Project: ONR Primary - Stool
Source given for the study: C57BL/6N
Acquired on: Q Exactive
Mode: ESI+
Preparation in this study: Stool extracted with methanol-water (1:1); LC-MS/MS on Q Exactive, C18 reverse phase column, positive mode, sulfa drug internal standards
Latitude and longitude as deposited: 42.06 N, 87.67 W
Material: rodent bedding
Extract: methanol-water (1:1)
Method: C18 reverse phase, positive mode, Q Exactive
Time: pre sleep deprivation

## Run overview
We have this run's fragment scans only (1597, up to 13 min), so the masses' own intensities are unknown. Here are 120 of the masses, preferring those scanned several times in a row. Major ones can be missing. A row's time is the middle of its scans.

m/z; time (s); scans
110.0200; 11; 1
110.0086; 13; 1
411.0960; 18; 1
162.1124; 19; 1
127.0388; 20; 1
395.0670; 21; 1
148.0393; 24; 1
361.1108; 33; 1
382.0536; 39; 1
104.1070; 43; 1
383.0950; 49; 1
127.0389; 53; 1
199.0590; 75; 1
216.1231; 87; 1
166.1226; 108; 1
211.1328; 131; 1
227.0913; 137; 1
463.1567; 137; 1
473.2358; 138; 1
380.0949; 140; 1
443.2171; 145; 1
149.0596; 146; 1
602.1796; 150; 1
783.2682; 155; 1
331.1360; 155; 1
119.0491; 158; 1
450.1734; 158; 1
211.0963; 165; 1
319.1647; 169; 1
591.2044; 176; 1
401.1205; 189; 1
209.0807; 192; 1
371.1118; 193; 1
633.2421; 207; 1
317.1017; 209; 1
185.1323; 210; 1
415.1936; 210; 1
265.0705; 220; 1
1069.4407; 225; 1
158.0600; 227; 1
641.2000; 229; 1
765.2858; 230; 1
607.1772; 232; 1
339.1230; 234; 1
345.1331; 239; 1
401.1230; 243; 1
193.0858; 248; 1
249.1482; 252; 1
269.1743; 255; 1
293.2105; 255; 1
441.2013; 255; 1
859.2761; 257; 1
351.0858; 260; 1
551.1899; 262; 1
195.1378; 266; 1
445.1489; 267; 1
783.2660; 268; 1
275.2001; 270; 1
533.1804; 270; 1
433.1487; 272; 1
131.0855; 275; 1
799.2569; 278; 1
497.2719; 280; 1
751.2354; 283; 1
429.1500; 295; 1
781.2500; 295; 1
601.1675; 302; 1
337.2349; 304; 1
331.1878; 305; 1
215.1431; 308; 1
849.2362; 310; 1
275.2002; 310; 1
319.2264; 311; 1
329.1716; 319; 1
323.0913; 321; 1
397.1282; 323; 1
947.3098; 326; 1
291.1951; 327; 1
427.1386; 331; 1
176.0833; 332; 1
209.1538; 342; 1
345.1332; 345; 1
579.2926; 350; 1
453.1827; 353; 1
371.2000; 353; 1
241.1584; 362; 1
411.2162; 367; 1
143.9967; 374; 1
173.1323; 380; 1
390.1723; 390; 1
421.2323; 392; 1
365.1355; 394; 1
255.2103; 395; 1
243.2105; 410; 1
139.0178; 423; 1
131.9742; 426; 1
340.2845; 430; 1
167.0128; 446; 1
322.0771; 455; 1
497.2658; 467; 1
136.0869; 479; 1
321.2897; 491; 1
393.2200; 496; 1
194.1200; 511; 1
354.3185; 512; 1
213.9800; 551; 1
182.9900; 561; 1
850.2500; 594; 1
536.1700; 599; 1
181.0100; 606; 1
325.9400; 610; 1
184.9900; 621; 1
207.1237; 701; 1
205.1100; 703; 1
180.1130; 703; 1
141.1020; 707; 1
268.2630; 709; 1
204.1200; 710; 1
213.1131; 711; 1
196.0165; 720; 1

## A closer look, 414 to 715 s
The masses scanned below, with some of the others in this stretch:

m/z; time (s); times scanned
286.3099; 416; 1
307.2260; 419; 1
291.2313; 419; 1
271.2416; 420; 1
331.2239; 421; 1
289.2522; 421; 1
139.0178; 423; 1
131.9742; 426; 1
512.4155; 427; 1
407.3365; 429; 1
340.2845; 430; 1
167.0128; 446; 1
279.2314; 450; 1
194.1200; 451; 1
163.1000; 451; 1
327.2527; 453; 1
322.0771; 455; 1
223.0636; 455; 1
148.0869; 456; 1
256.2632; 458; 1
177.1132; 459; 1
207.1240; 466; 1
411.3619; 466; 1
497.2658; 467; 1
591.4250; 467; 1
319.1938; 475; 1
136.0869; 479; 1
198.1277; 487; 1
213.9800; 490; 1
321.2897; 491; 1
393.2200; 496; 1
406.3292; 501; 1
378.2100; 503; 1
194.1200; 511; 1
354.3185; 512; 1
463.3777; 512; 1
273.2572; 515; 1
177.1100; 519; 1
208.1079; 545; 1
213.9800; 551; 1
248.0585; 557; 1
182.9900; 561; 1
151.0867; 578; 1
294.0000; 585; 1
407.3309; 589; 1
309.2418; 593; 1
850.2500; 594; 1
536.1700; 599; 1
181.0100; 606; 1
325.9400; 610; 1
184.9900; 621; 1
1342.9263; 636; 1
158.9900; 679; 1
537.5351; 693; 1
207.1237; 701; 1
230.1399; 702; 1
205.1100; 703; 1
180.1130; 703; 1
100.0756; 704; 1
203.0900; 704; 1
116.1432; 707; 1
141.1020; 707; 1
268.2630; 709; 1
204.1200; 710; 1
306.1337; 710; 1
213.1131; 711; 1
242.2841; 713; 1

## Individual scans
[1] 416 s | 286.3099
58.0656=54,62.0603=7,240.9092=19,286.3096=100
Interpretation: The ion is C18H40NO+. (p = 0.98).
Annotated peaks:
58.0656: C3H8N+
62.0603: C2H8NO+
286.3096: C18H40NO+ (precursor)

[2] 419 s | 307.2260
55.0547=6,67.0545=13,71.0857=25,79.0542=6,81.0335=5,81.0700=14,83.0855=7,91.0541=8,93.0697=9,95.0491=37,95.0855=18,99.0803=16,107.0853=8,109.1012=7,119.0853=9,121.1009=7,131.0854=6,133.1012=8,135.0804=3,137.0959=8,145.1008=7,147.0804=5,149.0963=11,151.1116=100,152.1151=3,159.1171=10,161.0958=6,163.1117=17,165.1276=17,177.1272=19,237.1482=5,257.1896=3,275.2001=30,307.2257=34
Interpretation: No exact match. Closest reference: FA 18:3;O2 ([M+H-H2O]+ 293.2111), shifted by +14.0157 (+CH2). 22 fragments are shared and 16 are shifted. That gives C19H31O3+. Likely change: one more CH2 (methylated form or homolog). The formula is firmer than the structure.
Annotated peaks:
55.0547: C4H7+
67.0545: C5H7+
71.0857: C5H11+
79.0542: C6H7+
81.0335: C5H5O+
81.0700: C6H9+
83.0855: C6H11+
91.0541: C7H7+
93.0697: C7H9+
95.0491: C6H7O+
95.0855: C7H11+
99.0803: C6H11O+
107.0853: C8H11+
109.1012: C8H13+
119.0853: C9H11+
121.1009: C9H13+
131.0854: C10H11+
133.1012: C10H13+
135.0804: C9H11O+
137.0959: C9H13O+
145.1008: C11H13+
147.0804: C10H11O+
149.0963: C10H13O+
151.1116: C10H15O+
159.1171: C12H15+
161.0958: C11H13O+
163.1117: C11H15O+
165.1276: C11H17O+
177.1272: C12H17O+
237.1482: C14H21O3+
275.2001: C18H27O2+
307.2257: C19H31O3+ (precursor)

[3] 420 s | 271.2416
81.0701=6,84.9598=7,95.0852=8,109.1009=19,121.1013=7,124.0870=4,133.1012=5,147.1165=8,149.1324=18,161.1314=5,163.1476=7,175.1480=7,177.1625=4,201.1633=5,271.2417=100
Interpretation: The ion is C20H31+. (p = 1.00).
Annotated peaks:
81.0701: C6H9+
95.0852: C7H11+
109.1009: C8H13+
121.1013: C9H13+
133.1012: C10H13+
147.1165: C11H15+
149.1324: C11H17+
163.1476: C12H19+
175.1480: C13H19+
201.1633: C15H21+
271.2417: C20H31+ (precursor)
Candidates, with the chance of each:
mestanolone m, CC12CCC(O)CC1CCC1C2CCC2(C)C1CCC2(C)O as [M+H-2H2O]+ 6%
Sandaracopimarinol, C=CC1(C)C=C2CCC3C(C)(CO)CCCC3(C)C2CC1 as [M+H-H2O]+ 5%
none of these 89%

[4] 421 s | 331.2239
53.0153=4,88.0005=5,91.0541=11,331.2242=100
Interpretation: The ion is C19H32NaO3+. This ion alone may not settle the call. (p = 0.93).
Annotated peaks:
91.0541: C7H7+
331.2242: C19H32NaO3+ (precursor)

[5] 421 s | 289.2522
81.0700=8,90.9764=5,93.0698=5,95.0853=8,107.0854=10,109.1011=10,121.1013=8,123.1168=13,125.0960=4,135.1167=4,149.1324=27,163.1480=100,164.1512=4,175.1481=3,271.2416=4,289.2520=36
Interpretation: The ion is C20H33O+. (p = 1.00).
Annotated peaks:
81.0700: C6H9+
93.0698: C7H9+
95.0853: C7H11+
107.0854: C8H11+
109.1011: C8H13+
121.1013: C9H13+
123.1168: C9H15+
149.1324: C11H17+
163.1480: C12H19+
271.2416: C20H31+
289.2520: C20H33O+ (precursor)

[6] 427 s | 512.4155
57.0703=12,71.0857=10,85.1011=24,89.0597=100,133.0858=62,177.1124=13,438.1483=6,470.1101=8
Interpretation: Likely formula C26H54O8 ([M+NH4]+, ion C26H58NO8+). (p = 0.92). Likely class: Organooxygen compounds.
Annotated peaks:
57.0703: C4H9+
71.0857: C5H11+
85.1011: C6H13+
89.0597: C4H9O2+
133.0858: C6H13O3+
177.1124: C8H17O4+
Candidates for C26H54O8 [M+NH4]+, with the chance of each:
Dodecylheptaglycol, CCCCCCCCCCCCOCCOCCOCCOCCOCCOCCOCCO 32%
CCCCCCCCCCC(C)OCCOCCOCCOCCOCCOCCOCCO (in silico) 4%
none of these 64%

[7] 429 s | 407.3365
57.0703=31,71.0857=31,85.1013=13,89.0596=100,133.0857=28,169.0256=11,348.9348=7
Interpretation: Tentative: Laureth-5 (C22H46O6, [M+H]+), CCCCCCCCCCCCOCCOCCOCCOCCOCCO, or a close isomer. Branching and double-bond position are not determined by this spectrum. Compound class: Organooxygen compounds.
Annotated peaks:
57.0703: C4H9+
71.0857: C5H11+
85.1013: C6H13+

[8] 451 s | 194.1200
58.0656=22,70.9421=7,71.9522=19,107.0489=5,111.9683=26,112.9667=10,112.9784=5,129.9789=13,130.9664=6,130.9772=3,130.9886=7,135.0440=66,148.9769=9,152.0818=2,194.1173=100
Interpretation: Low-mass fragments fit 58.0656 C3H8N+.

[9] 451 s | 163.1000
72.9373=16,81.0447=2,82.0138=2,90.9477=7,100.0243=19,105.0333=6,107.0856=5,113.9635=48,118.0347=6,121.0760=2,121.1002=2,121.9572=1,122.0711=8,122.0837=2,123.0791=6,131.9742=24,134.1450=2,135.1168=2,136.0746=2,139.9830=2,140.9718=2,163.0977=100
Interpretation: Low-mass fragments fit 107.0856 C8H11+.

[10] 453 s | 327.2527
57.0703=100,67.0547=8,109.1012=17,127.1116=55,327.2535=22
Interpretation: Best ion formula, uncertain: C19H35O4+.
Annotated peaks:
57.0703: C4H9+
67.0547: C5H7+
109.1012: C8H13+
127.1116: C8H15O+
327.2535: C19H35O4+ (precursor)

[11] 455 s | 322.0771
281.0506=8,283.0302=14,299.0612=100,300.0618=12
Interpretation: Reads as siloxane background ion. (p = 0.95)

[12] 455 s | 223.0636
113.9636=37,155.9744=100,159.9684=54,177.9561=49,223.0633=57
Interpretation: Reads as inorganic or metal-containing ion. This scan alone may not settle the call. (p = 0.78)

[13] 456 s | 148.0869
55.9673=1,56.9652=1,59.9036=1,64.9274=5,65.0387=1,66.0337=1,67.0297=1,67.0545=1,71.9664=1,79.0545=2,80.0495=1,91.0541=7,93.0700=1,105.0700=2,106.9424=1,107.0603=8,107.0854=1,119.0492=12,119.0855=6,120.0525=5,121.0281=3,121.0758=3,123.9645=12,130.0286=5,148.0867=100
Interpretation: Best ion formula, uncertain: C8H10N3+.

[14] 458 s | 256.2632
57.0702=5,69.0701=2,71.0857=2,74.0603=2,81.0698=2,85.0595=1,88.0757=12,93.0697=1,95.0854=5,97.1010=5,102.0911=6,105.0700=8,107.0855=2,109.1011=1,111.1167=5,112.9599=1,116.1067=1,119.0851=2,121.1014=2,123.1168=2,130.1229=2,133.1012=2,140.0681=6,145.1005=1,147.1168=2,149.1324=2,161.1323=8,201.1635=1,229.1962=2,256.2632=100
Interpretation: Likely Palmitamide, CCCCCCCCCCCCCCCC(N)=O or a close isomer (C16H33NO, [M+H]+). (p = 0.72).
Annotated peaks:
57.0702: C4H9+
69.0701: C5H9+
71.0857: C5H11+
74.0603: C3H8NO+
81.0698: C6H9+
88.0757: C4H10NO+
93.0697: C7H9+
95.0854: C7H11+
97.1010: C7H13+
102.0911: C5H12NO+
107.0855: C8H11+
109.1011: C8H13+
111.1167: C8H15+
116.1067: C6H14NO+
121.1014: C9H13+
123.1168: C9H15+
130.1229: C7H16NO+
256.2632: C16H34NO+ (precursor)

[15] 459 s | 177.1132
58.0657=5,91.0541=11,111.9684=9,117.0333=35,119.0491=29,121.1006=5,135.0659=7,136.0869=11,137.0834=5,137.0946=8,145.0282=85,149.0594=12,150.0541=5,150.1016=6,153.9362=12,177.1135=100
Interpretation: Best ion formula, uncertain: C9H13N4+. This ion alone may not settle the call.

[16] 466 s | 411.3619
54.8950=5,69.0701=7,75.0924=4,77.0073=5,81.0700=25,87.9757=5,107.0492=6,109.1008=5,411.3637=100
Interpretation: Best ion formula, uncertain: C29H47O+. (p = 0.81).
Annotated peaks:
69.0701: C5H9+
81.0700: C6H9+
107.0492: C7H7O+
109.1008: C8H13+
411.3637: C29H47O+ (precursor)
Candidates, with the chance of each:
CCC(C=CC(C)C1CCC2C3CC(=O)C45CC4CCC5(C)C3CCC12C)C(C)C as [M+H]+ 17%
CCC(C=CC(C)C1CCC2C3CC(=O)C4=CCCCC4(C)C3CCC12C)C(C)C as [M+H]+ 9%
Stigmasta-3,5-dien-7-one, CCC(CCC(C)C1CCC2C3C(=O)C=C4C=CCCC4(C)C3CCC12C)C(C)C as [M+H]+ 9%
7alpha-Hydroxystigmasterol, CCC(C=CC(C)C1CCC2C3C(O)C=C4CC(O)CCC4(C)C3CCC12C)C(C)C as [M+H-H2O]+ 9%
CCC(CCC(C)C1CCC2C3CC(=O)C4=CC=CCC4(C)C3CCC12C)C(C)C as [M+H]+ 6%
none of these 50%

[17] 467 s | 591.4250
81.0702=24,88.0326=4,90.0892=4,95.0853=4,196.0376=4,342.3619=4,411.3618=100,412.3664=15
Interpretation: Likely formula C35H58O7 ([M+H]+, ion C35H59O7+). (p = 0.85).
Annotated peaks:
81.0702: C6H9+
411.3618: C29H47O+
Candidates for C35H58O7 [M+H]+, with the chance of each:
CCC(CCC(C)C1CCC2C3C(=O)C=C4CC(OC5OC(CO)C(O)C(O)C5O)CCC4(C)C3CCC12C)C(C)C 14%
none of these 86%

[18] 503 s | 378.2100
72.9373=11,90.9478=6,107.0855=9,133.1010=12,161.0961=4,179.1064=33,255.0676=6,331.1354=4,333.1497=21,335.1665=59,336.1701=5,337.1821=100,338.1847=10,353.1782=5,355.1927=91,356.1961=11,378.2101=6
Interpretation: Low-mass fragments fit 133.1010 C10H13+, 107.0855 C8H11+.

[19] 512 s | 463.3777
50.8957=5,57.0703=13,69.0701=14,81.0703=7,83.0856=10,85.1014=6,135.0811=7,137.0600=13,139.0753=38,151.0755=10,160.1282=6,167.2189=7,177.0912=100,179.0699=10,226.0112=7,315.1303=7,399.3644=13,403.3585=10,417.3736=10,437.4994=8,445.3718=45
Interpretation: Likely formula C29H50O4 ([M+H]+, ion C29H51O4+). (p = 0.83).
Annotated peaks:
57.0703: C4H9+
69.0701: C5H9+
81.0703: C6H9+
83.0856: C6H11+
85.1014: C6H13+
135.0811: C9H11O+
137.0600: C8H9O2+
139.0753: C8H11O2+
151.0755: C9H11O2+
177.0912: C11H13O2+
179.0699: C10H11O3+
403.3585: C27H47O2+
417.3736: C28H49O2+
Candidates for C29H50O4 [M+H]+, with the chance of each:
Alpha-Tocospiro A, CC(=O)C1(O)C(C)=C(C)C(=O)C12CCC(C)(CCCC(C)CCCC(C)CCCC(C)C)O2 6%
CC(=O)C12OC(C)(CCCC(C)CCCC(C)CCCC(C)C)CCC1(O)C(=O)C(C)=C2C 5%
CC1=C(C)C(=O)C2(CCC(C)(O)CCCC(C)CCCC(C)CCCC(C)C)OC2(C)C1=O 3%
none of these 86%

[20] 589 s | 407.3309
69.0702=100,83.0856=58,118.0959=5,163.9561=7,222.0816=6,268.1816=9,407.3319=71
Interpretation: Tentative formulas, best first: C29H43O+ 0.88. Assuming C29H43O+: assigned ions: 83.0856 C6H11+, 69.0702 C5H9+.

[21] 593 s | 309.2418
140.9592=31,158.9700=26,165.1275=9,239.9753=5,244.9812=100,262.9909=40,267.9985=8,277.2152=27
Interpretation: Neutral losses: CH4O to 277.2152. Low-mass fragments fit 165.1275 C11H17O+.

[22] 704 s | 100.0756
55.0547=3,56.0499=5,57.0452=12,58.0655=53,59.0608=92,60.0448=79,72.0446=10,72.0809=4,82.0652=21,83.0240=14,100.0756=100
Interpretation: Likely formula C5H9NO ([M+H]+, ion C5H10NO+). (p = 0.86).
Annotated peaks:
56.0499: C3H6N+
58.0655: C3H8N+
60.0448: C2H6NO+
72.0446: C3H6NO+
72.0809: C4H10N+
82.0652: C5H8N+
100.0756: C5H10NO+ (precursor)
Candidates for C5H9NO [M+H]+, with the chance of each:
N-[(Z)-prop-1-enyl]acetamide, CC=CNC(C)=O 7%
N-prop-1-en-2-ylacetamide, C=C(C)NC(C)=O 5%
none of these 88%

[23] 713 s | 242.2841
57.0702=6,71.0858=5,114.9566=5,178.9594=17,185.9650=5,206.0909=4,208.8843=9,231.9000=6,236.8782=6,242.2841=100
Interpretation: The ion is C16H36N+. This scan alone may not settle the call.

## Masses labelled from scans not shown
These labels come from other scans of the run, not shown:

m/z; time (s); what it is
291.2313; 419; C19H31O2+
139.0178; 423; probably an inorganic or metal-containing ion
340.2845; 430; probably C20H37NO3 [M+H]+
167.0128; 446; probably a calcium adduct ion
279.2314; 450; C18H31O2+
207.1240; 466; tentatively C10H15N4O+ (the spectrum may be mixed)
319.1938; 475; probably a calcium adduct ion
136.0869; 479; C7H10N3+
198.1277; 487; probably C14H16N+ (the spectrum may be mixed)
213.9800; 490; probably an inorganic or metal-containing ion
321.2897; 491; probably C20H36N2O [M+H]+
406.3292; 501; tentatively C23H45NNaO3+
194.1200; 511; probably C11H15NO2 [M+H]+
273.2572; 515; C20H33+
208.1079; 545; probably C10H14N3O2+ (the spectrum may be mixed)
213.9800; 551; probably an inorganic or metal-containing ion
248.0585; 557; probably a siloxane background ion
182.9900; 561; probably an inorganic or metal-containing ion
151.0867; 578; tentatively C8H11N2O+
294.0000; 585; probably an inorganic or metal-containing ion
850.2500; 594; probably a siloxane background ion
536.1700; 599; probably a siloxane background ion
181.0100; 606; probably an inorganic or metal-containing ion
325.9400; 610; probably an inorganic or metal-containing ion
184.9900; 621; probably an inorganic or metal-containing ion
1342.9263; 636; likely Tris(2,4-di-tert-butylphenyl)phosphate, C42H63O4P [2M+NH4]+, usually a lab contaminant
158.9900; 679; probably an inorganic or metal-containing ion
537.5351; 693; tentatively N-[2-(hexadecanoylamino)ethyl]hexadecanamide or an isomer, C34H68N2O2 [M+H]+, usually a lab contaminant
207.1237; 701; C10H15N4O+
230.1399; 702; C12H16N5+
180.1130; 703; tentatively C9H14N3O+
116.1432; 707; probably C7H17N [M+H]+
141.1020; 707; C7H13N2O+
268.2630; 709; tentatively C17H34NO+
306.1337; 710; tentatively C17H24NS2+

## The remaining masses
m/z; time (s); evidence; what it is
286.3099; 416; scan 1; C18H40NO+
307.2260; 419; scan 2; C19H31O3+
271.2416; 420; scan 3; C20H31+
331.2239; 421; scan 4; probably C19H32NaO3+
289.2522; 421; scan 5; C20H33O+
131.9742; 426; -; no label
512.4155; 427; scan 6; probably C26H54O8 [M+NH4]+
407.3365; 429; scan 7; tentatively Laureth-5 or an isomer, C22H46O6 [M+H]+, usually a lab contaminant
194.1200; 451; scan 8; no label
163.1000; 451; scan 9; no label
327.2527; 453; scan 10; tentatively C19H35O4+
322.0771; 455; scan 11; probably a siloxane background ion
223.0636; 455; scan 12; probably an inorganic or metal-containing ion
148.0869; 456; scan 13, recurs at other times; tentatively C8H10N3+ (perhaps background, or a peak's tail)
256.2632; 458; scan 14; likely Palmitamide or an isomer, C16H33NO [M+H]+, usually a lab contaminant
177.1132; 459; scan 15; tentatively C9H13N4+
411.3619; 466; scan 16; tentatively C29H47O+
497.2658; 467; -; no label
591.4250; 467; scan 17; probably C35H58O7 [M+H]+
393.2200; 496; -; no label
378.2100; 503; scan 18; no label
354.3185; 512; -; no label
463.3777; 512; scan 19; probably C29H50O4 [M+H]+
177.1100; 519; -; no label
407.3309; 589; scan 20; no label
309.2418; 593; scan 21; no label
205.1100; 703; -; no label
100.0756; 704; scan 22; probably C5H9NO [M+H]+
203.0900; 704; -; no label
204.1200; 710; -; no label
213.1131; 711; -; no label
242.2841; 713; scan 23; probably C16H36N+